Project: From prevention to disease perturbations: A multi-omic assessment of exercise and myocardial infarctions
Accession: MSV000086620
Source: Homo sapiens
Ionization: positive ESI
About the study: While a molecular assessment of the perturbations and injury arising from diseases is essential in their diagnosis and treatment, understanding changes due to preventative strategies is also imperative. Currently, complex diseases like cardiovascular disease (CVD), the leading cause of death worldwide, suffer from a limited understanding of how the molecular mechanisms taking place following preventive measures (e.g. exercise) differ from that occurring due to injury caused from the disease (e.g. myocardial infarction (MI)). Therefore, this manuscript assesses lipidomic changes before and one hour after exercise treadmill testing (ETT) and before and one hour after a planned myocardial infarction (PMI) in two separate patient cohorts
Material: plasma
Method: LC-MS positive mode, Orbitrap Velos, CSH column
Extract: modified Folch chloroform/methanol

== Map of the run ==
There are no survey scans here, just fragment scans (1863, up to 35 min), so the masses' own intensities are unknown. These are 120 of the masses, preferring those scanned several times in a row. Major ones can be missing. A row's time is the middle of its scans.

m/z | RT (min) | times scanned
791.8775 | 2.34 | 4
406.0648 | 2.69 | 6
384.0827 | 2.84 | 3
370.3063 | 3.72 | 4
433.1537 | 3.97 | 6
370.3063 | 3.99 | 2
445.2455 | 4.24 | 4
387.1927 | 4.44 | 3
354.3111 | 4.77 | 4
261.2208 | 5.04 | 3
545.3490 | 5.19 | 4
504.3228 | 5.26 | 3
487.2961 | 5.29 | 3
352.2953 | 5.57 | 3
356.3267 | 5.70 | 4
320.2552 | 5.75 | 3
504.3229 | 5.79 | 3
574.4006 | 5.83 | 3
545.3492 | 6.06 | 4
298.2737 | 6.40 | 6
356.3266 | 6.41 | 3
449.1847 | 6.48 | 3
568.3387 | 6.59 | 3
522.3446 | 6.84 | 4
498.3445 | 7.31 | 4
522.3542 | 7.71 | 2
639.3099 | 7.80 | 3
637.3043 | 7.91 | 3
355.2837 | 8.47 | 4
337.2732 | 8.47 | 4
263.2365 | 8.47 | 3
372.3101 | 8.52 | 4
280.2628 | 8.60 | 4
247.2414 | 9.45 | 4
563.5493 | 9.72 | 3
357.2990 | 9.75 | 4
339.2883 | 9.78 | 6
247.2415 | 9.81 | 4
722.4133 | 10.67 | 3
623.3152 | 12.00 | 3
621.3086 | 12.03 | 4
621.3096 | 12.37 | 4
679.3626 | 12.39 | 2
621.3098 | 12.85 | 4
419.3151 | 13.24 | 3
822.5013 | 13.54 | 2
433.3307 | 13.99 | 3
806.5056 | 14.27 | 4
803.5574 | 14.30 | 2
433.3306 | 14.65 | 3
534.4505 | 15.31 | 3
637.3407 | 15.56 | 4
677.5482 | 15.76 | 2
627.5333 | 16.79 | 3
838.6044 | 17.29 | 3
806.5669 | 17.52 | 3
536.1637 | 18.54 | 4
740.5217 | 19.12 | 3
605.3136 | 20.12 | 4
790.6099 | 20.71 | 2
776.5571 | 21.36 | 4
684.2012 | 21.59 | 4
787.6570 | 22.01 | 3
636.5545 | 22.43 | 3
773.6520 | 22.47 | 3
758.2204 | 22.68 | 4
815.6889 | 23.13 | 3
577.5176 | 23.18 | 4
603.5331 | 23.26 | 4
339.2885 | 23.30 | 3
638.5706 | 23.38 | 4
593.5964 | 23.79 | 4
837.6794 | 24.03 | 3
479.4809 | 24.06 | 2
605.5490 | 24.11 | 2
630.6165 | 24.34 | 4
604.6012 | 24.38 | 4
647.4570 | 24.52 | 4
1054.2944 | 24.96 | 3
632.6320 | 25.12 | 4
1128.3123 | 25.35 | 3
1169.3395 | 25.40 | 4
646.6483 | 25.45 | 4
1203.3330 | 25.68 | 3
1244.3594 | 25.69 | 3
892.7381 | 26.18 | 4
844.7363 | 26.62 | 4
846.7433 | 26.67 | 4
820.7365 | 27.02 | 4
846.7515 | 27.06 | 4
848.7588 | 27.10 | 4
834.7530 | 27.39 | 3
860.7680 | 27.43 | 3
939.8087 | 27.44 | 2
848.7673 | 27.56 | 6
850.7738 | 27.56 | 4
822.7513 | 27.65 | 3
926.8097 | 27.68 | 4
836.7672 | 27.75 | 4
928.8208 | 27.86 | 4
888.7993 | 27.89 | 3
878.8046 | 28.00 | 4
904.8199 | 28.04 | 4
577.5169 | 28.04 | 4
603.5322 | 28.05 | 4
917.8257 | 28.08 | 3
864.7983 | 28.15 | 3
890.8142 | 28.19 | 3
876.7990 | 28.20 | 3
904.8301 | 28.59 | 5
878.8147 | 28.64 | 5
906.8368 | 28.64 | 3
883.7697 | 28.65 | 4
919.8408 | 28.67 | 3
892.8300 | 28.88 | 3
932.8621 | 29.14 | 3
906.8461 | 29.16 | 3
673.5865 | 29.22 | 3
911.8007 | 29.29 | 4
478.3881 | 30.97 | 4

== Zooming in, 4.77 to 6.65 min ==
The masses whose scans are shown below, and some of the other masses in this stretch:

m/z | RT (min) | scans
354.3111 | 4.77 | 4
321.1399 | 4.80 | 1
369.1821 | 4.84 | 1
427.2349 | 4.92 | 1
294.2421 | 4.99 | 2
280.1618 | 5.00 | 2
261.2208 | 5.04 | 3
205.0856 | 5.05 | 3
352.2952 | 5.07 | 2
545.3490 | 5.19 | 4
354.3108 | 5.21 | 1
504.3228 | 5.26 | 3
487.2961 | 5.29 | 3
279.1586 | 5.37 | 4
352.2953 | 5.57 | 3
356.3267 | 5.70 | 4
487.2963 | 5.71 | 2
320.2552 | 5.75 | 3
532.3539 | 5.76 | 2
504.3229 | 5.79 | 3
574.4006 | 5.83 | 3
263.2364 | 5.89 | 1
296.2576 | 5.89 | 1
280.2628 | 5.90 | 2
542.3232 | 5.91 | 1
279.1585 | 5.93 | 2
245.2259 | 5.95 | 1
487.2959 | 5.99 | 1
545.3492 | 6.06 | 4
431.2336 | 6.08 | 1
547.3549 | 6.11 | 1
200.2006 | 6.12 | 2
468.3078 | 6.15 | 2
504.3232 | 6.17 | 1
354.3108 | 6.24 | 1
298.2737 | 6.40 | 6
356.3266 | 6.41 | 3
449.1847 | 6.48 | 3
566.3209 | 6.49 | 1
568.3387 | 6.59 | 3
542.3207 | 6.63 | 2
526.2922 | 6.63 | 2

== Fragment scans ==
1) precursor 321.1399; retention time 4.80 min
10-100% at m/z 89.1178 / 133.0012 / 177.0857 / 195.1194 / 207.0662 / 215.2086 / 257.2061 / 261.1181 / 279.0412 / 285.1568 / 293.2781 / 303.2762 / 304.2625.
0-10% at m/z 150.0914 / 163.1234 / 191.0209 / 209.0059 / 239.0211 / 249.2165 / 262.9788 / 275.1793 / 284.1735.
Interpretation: Fragments with one fitting formula: 163.1234 C10H15N2+, 150.0914 C9H12NO+. No formula scored well. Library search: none.

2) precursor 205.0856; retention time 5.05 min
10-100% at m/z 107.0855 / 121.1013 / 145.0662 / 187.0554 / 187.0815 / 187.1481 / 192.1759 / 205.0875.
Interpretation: Best ion formula, uncertain: C12H13O3+. A better scan would help confirm this.

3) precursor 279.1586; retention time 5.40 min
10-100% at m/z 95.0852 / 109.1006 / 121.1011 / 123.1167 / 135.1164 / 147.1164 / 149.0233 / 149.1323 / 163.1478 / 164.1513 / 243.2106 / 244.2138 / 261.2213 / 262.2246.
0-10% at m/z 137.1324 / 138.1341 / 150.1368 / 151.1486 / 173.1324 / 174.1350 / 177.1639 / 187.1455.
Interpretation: C16H23O4+; most likely C16H22O4 as [M+H]+. No structure assigned.

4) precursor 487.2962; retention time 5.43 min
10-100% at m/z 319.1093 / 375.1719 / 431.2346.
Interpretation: [M+H]+ of C29H43O4P; best candidate, uncertain: CC(C)(C)c1cc2c(c(C(C)(C)C)c1)OP(=O)(O)Oc1c(cc(C(C)(C)C)cc1C(C)(C)C)C2.
Annotated peaks:
- 319.1093 = C17H20O4P+ loss of C12H24
- 375.1719 = C21H28O4P+ loss of C8H16
- 431.2346 = C25H36O4P+ loss of C4H8
Possible structures for C29H43O4P [M+H]+ (probability):
- 0.54 CC(C)(C)c1cc2c(c(C(C)(C)C)c1)OP(=O)(O)Oc1c(cc(C(C)(C)C)cc1C(C)(C)C)C2
- 0.04 CC(C)(C)c1ccc2c(C(C)(C)C)c1Cc1c(C(C)(C)C)ccc(c1C(C)(C)C)OP(=O)(O)O2
- 0.04 COP1(=O)Oc2c(cc(C(C)(C)C)cc2C(C)(C)C)-c2cc(C(C)(C)C)cc(C(C)(C)C)c2O1
- 0.04 CC(C)(C)c1cc2c(c(C(C)(C)C)c1)Cc1c(cc(C(C)(C)C)cc1C(C)(C)C)OP(=O)(O)O2
- 0.34 something else

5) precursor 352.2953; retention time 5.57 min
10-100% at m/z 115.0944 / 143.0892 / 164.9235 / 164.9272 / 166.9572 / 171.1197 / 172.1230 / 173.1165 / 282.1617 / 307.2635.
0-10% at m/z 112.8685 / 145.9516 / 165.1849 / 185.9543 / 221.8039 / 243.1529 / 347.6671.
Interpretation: Best ion formula, uncertain: C20H38N3O2+. A better scan would help confirm this.

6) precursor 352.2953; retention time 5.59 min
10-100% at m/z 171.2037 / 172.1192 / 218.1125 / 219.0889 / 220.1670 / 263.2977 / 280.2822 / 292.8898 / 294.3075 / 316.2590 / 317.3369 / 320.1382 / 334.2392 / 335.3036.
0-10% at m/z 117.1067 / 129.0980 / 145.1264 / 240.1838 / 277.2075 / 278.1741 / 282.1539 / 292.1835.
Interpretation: Best ion formula, uncertain: C20H38N3O2+. A better scan would help confirm this. Much of the strong signal is not assigned to this ion.

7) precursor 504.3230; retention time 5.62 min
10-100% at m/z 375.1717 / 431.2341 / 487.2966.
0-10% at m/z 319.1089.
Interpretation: Best ion formula, uncertain: C29H47NO4P+.
Annotated peaks:
- 319.1089 = C17H20O4P+ loss of C12H27N
- 375.1717 = C21H28O4P+ loss of C8H19N
- 431.2341 = C25H36O4P+ loss of C4H11N
- 487.2966 = C29H44O4P+ loss of NH3
Possible structures for C29H43O4P [M+NH4]+ (probability):
- 0.47 CC(C)(C)c1cc2c(c(C(C)(C)C)c1)OP(=O)(O)Oc1c(cc(C(C)(C)C)cc1C(C)(C)C)C2
- 0.53 something else

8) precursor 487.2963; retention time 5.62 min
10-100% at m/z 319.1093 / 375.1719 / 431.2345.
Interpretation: [M+H]+ of C29H43O4P; best candidate, uncertain: CC(C)(C)c1cc2c(c(C(C)(C)C)c1)OP(=O)(O)Oc1c(cc(C(C)(C)C)cc1C(C)(C)C)C2.
Annotated peaks:
- 319.1093 = C17H20O4P+ loss of C12H24
- 375.1719 = C21H28O4P+ loss of C8H16
- 431.2345 = C25H36O4P+ loss of C4H8
Possible structures for C29H43O4P [M+H]+ (probability):
- 0.54 CC(C)(C)c1cc2c(c(C(C)(C)C)c1)OP(=O)(O)Oc1c(cc(C(C)(C)C)cc1C(C)(C)C)C2
- 0.04 CC(C)(C)c1ccc2c(C(C)(C)C)c1Cc1c(C(C)(C)C)ccc(c1C(C)(C)C)OP(=O)(O)O2
- 0.04 COP1(=O)Oc2c(cc(C(C)(C)C)cc2C(C)(C)C)-c2cc(C(C)(C)C)cc(C(C)(C)C)c2O1
- 0.04 CC(C)(C)c1cc2c(c(C(C)(C)C)c1)Cc1c(cc(C(C)(C)C)cc1C(C)(C)C)OP(=O)(O)O2
- 0.34 something else

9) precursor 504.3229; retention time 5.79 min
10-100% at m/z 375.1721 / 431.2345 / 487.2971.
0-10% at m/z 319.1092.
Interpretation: Appears at about the same time as scan 8, and the two masses fit one molecule, C29H43O4P, as [M+H]+ there and [M+NH4]+ here. The ion is then C29H47NO4P+.
Annotated peaks:
- 319.1092 = C17H20O4P+ loss of C12H27N
- 375.1721 = C21H28O4P+ loss of C8H19N
- 431.2345 = C25H36O4P+ loss of C4H11N
- 487.2971 = C29H44O4P+ loss of NH3
Possible structures for C29H43O4P [M+NH4]+ (probability):
- 0.47 CC(C)(C)c1cc2c(c(C(C)(C)C)c1)OP(=O)(O)Oc1c(cc(C(C)(C)C)cc1C(C)(C)C)C2
- 0.53 something else

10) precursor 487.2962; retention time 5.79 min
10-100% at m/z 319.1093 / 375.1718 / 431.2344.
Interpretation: [M+H]+ of C29H43O4P; best candidate, uncertain: CC(C)(C)c1cc2c(c(C(C)(C)C)c1)OP(=O)(O)Oc1c(cc(C(C)(C)C)cc1C(C)(C)C)C2.
Annotated peaks:
- 319.1093 = C17H20O4P+ loss of C12H24
- 375.1718 = C21H28O4P+ loss of C8H16
- 431.2344 = C25H36O4P+ loss of C4H8
Possible structures for C29H43O4P [M+H]+ (probability):
- 0.54 CC(C)(C)c1cc2c(c(C(C)(C)C)c1)OP(=O)(O)Oc1c(cc(C(C)(C)C)cc1C(C)(C)C)C2
- 0.04 CC(C)(C)c1ccc2c(C(C)(C)C)c1Cc1c(C(C)(C)C)ccc(c1C(C)(C)C)OP(=O)(O)O2
- 0.04 COP1(=O)Oc2c(cc(C(C)(C)C)cc2C(C)(C)C)-c2cc(C(C)(C)C)cc(C(C)(C)C)c2O1
- 0.04 CC(C)(C)c1cc2c(c(C(C)(C)C)c1)Cc1c(cc(C(C)(C)C)cc1C(C)(C)C)OP(=O)(O)O2
- 0.34 something else

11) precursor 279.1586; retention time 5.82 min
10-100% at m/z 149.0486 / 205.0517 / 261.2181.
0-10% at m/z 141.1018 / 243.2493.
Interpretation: Best ion formula, uncertain: C16H23O4+. A better scan would help confirm this. Much of the strong signal is not assigned to this ion.

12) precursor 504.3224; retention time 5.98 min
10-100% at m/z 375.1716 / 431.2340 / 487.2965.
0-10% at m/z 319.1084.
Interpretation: This mass peaks at the same time as that of scan 8, and together they fit one molecule, C29H43O4P, as [M+H]+ there and [M+NH4]+ here. The ion is then C29H47NO4P+.
Annotated peaks:
- 319.1084 = C17H20O4P+ loss of C12H27N
- 375.1716 = C21H28O4P+ loss of C8H19N
- 431.2340 = C25H36O4P+ loss of C4H11N
- 487.2965 = C29H44O4P+ loss of NH3
Possible structures for C29H43O4P [M+NH4]+ (probability):
- 0.47 CC(C)(C)c1cc2c(c(C(C)(C)C)c1)OP(=O)(O)Oc1c(cc(C(C)(C)C)cc1C(C)(C)C)C2
- 0.53 something else

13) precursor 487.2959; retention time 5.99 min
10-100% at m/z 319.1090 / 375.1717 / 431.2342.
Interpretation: [M+H]+ of C29H43O4P; best candidate, uncertain: CC(C)(C)c1cc2c(c(C(C)(C)C)c1)OP(=O)(O)Oc1c(cc(C(C)(C)C)cc1C(C)(C)C)C2.
Annotated peaks:
- 319.1090 = C17H20O4P+ loss of C12H24
- 375.1717 = C21H28O4P+ loss of C8H16
- 431.2342 = C25H36O4P+ loss of C4H8
Possible structures for C29H43O4P [M+H]+ (probability):
- 0.54 CC(C)(C)c1cc2c(c(C(C)(C)C)c1)OP(=O)(O)Oc1c(cc(C(C)(C)C)cc1C(C)(C)C)C2
- 0.04 CC(C)(C)c1ccc2c(C(C)(C)C)c1Cc1c(C(C)(C)C)ccc(c1C(C)(C)C)OP(=O)(O)O2
- 0.04 COP1(=O)Oc2c(cc(C(C)(C)C)cc2C(C)(C)C)-c2cc(C(C)(C)C)cc(C(C)(C)C)c2O1
- 0.04 CC(C)(C)c1cc2c(c(C(C)(C)C)c1)Cc1c(cc(C(C)(C)C)cc1C(C)(C)C)OP(=O)(O)O2
- 0.34 something else

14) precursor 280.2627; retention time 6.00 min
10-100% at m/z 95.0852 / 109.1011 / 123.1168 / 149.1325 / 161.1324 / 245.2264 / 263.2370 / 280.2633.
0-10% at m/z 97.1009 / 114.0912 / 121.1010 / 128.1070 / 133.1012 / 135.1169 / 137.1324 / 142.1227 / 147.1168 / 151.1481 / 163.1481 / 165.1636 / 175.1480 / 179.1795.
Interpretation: C18H34NO+; most likely C18H33NO as [M+H]+. No structure assigned.
Annotated peaks:
- 95.0852 = C7H11+ loss of C11H23NO
- 97.1009 = C7H13+ loss of C11H21NO
- 109.1011 = C8H13+ loss of C10H21NO
- 114.0912 = C6H12NO+ loss of C12H22
- 121.1010 = C9H13+ loss of C9H21NO
- 123.1168 = C9H15+ loss of C9H19NO
- 128.1070 = C7H14NO+ loss of C11H20
- 133.1012 = C10H13+
- 135.1169 = C10H15+ loss of C8H19NO
- 137.1324 = C10H17+ loss of C8H17NO
- 142.1227 = C8H16NO+ loss of C10H18
- 147.1168 = C11H15+
- 149.1325 = C11H17+ loss of C7H17NO
- 151.1481 = C11H19+ loss of C7H15NO
- 163.1481 = C12H19+ loss of C6H15NO
- 165.1636 = C12H21+ loss of C6H13NO
- 179.1795 = C13H23+ loss of C5H11NO
- 245.2264 = C18H29+ loss of H2O + NH3
- 263.2370 = C18H31O+ loss of NH3
- 280.2633 = C18H34NO+ precursor

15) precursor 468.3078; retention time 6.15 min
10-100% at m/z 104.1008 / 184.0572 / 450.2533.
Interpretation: Best ion formula, uncertain: C22H47NO7P+. Much of the strong signal is not assigned to this ion.

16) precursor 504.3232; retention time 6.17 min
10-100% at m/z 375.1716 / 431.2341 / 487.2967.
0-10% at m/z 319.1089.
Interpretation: Best ion formula, uncertain: C29H47NO4P+.
Annotated peaks:
- 319.1089 = C17H20O4P+ loss of C12H27N
- 375.1716 = C21H28O4P+ loss of C8H19N
- 431.2341 = C25H36O4P+ loss of C4H11N
- 487.2967 = C29H44O4P+ loss of NH3
Possible structures for C29H43O4P [M+NH4]+ (probability):
- 0.47 CC(C)(C)c1cc2c(c(C(C)(C)C)c1)OP(=O)(O)Oc1c(cc(C(C)(C)C)cc1C(C)(C)C)C2
- 0.53 something else

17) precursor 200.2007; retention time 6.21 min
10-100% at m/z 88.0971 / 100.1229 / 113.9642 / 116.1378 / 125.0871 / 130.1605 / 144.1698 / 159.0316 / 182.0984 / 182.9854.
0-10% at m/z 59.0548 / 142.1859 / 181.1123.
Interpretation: Best ion formula, uncertain: C12H26NO+. A better scan would help confirm this. Much of the strong signal is not assigned to this ion.

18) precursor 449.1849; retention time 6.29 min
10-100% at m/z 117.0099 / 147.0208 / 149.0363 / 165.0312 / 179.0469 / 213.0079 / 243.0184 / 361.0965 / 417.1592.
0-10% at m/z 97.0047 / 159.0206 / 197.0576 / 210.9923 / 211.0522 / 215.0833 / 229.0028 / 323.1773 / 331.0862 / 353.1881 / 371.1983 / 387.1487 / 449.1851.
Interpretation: Best ion formula, uncertain: C20H35O7P2+.
Annotated peaks:
- 97.0047 = CH6O3P+
- 147.0208 = C5H8O3P+
- 149.0363 = C5H10O3P+
- 159.0206 = C6H8O3P+
- 165.0312 = C5H10O4P+
- 179.0469 = C6H12O4P+
- 210.9923 = C5H9O5P2+
- 211.0522 = C10H12O3P+
- 213.0079 = C5H11O5P2+
- 215.0833 = C10H16O3P+
- 243.0184 = C6H13O6P2+
- 323.1773 = C18H28O3P+ loss of C2H7O4P
- 331.0862 = C14H21O5P2+ loss of C6H14O2
- 353.1881 = C19H30O4P+ loss of CH5O3P
- 361.0965 = C15H23O6P2+ loss of C5H12O
- 387.1487 = C18H29O5P2+ loss of C2H6O2
- 417.1592 = C19H31O6P2+ loss of CH4O
- 449.1851 = C20H35O7P2+ precursor

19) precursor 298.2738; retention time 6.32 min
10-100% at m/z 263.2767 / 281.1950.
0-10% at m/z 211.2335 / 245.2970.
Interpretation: Best ion formula, uncertain: C18H36NO2+. A better scan would help confirm this. Much of the strong signal is not assigned to this ion.

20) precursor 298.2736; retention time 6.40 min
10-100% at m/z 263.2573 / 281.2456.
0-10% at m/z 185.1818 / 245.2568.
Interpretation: Best ion formula, uncertain: C18H36NO2+.

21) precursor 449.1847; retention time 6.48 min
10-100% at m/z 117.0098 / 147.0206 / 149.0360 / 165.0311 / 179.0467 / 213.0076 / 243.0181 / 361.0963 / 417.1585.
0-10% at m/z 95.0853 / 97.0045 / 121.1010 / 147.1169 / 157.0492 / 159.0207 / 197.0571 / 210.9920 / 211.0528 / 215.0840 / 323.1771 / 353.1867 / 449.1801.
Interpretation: Best ion formula, uncertain: C20H35O7P2+.
Annotated peaks:
- 95.0853 = C7H11+
- 97.0045 = CH6O3P+
- 121.1010 = C9H13+
- 147.0206 = C5H8O3P+
- 147.1169 = C11H15+
- 149.0360 = C5H10O3P+
- 157.0492 = C7H9O4+
- 159.0207 = C6H8O3P+
- 165.0311 = C5H10O4P+
- 179.0467 = C6H12O4P+
- 210.9920 = C5H9O5P2+
- 213.0076 = C5H11O5P2+
- 215.0840 = C10H16O3P+
- 243.0181 = C6H13O6P2+
- 323.1771 = C18H28O3P+ loss of C2H7O4P
- 353.1867 = C19H30O4P+ loss of CH5O3P
- 361.0963 = C15H23O6P2+ loss of C5H12O
- 417.1585 = C19H31O6P2+ loss of CH4O
- 449.1801 = C20H35O7P2+ precursor

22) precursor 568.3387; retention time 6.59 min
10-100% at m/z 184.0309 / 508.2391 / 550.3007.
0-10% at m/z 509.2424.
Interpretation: Ion formula C30H51NO7P+; adduct and structure open. A better scan would help confirm this.

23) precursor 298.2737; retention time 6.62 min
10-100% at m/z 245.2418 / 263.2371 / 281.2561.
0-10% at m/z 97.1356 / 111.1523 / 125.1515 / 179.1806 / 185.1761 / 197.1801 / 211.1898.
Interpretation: Best ion formula, uncertain: C18H36NO2+. A better scan would help confirm this. Much of the strong signal is not assigned to this ion.

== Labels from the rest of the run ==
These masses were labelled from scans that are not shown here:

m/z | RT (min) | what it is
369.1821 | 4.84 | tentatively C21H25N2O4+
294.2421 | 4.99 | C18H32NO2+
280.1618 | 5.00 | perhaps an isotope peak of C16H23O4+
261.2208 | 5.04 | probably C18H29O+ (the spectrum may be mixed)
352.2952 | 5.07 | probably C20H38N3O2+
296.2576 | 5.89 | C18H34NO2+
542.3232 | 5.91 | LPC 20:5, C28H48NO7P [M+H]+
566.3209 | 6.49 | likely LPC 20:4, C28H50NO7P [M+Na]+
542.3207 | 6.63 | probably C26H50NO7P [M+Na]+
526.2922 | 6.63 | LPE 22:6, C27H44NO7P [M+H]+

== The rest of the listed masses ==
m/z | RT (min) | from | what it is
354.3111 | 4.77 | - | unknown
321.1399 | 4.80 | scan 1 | unknown
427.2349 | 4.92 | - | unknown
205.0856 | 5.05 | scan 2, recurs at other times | tentatively C12H13O3+ (perhaps background, or a peak's tail)
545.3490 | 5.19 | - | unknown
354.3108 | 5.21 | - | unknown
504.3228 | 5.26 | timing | probably [M+NH4]+ of the molecule that gives 487.2961 (C29H43O4P), usually a lab contaminant
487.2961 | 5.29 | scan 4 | tentatively CC(C)(C)c1cc2c(c(C(C)(C)C)c1)OP(=O)(O)Oc1c(cc(C(C)(C)C)cc1C(C)(C)C)C2, C29H43O4P [M+H]+, usually a lab contaminant
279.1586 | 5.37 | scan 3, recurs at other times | probably C16H22O4 [M+H]+ (perhaps background, or a peak's tail)
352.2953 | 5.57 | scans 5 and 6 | tentatively C20H38N3O2+
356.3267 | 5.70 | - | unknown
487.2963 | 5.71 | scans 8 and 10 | tentatively CC(C)(C)c1cc2c(c(C(C)(C)C)c1)OP(=O)(O)Oc1c(cc(C(C)(C)C)cc1C(C)(C)C)C2, C29H43O4P [M+H]+, usually a lab contaminant
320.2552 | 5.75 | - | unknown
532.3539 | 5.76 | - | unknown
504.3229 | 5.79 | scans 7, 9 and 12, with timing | probably [M+NH4]+ of the molecule that gives 487.2963 (C29H43O4P), usually a lab contaminant
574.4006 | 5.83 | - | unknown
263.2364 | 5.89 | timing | probably [M+H-NH3]+ of the molecule that gives 280.2628 (C18H33NO)
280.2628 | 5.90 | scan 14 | probably C18H33NO [M+H]+
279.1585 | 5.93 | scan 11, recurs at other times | tentatively C16H23O4+ (the spectrum may be mixed) (perhaps background, or a peak's tail)
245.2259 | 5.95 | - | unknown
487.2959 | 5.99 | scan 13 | tentatively CC(C)(C)c1cc2c(c(C(C)(C)C)c1)OP(=O)(O)Oc1c(cc(C(C)(C)C)cc1C(C)(C)C)C2, C29H43O4P [M+H]+, usually a lab contaminant
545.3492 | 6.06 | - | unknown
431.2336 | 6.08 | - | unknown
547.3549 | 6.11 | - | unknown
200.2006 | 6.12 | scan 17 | tentatively C12H26NO+ (the spectrum may be mixed)
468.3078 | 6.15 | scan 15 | tentatively C22H47NO7P+ (the spectrum may be mixed)
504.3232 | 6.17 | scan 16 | tentatively C29H47NO4P+
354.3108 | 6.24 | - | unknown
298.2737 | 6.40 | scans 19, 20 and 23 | tentatively C18H36NO2+ (the spectrum may be mixed)
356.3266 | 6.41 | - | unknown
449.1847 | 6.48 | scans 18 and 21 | tentatively C20H35O7P2+
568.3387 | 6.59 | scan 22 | probably C30H51NO7P+

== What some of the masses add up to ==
- At 5.29 min, 2 masses probably come from one molecule, tentatively CC(C)(C)c1cc2c(c(C(C)(C)C)c1)OP(=O)(O)Oc1c(cc(C(C)(C)C)cc1C(C)(C)C)C2 (C29H43O4P), usually a lab contaminant: 487.2961 [M+H]+ and 504.3228 [M+NH4]+.
- At 5.71 min, 2 masses probably come from one molecule, tentatively CC(C)(C)c1cc2c(c(C(C)(C)C)c1)OP(=O)(O)Oc1c(cc(C(C)(C)C)cc1C(C)(C)C)C2 (C29H43O4P), usually a lab contaminant: 487.2963 [M+H]+ and 504.3229 [M+NH4]+.
- At 5.90 min, 2 masses probably come from one molecule, C18H33NO: 280.2628 [M+H]+ and 263.2364 [M+H-NH3]+.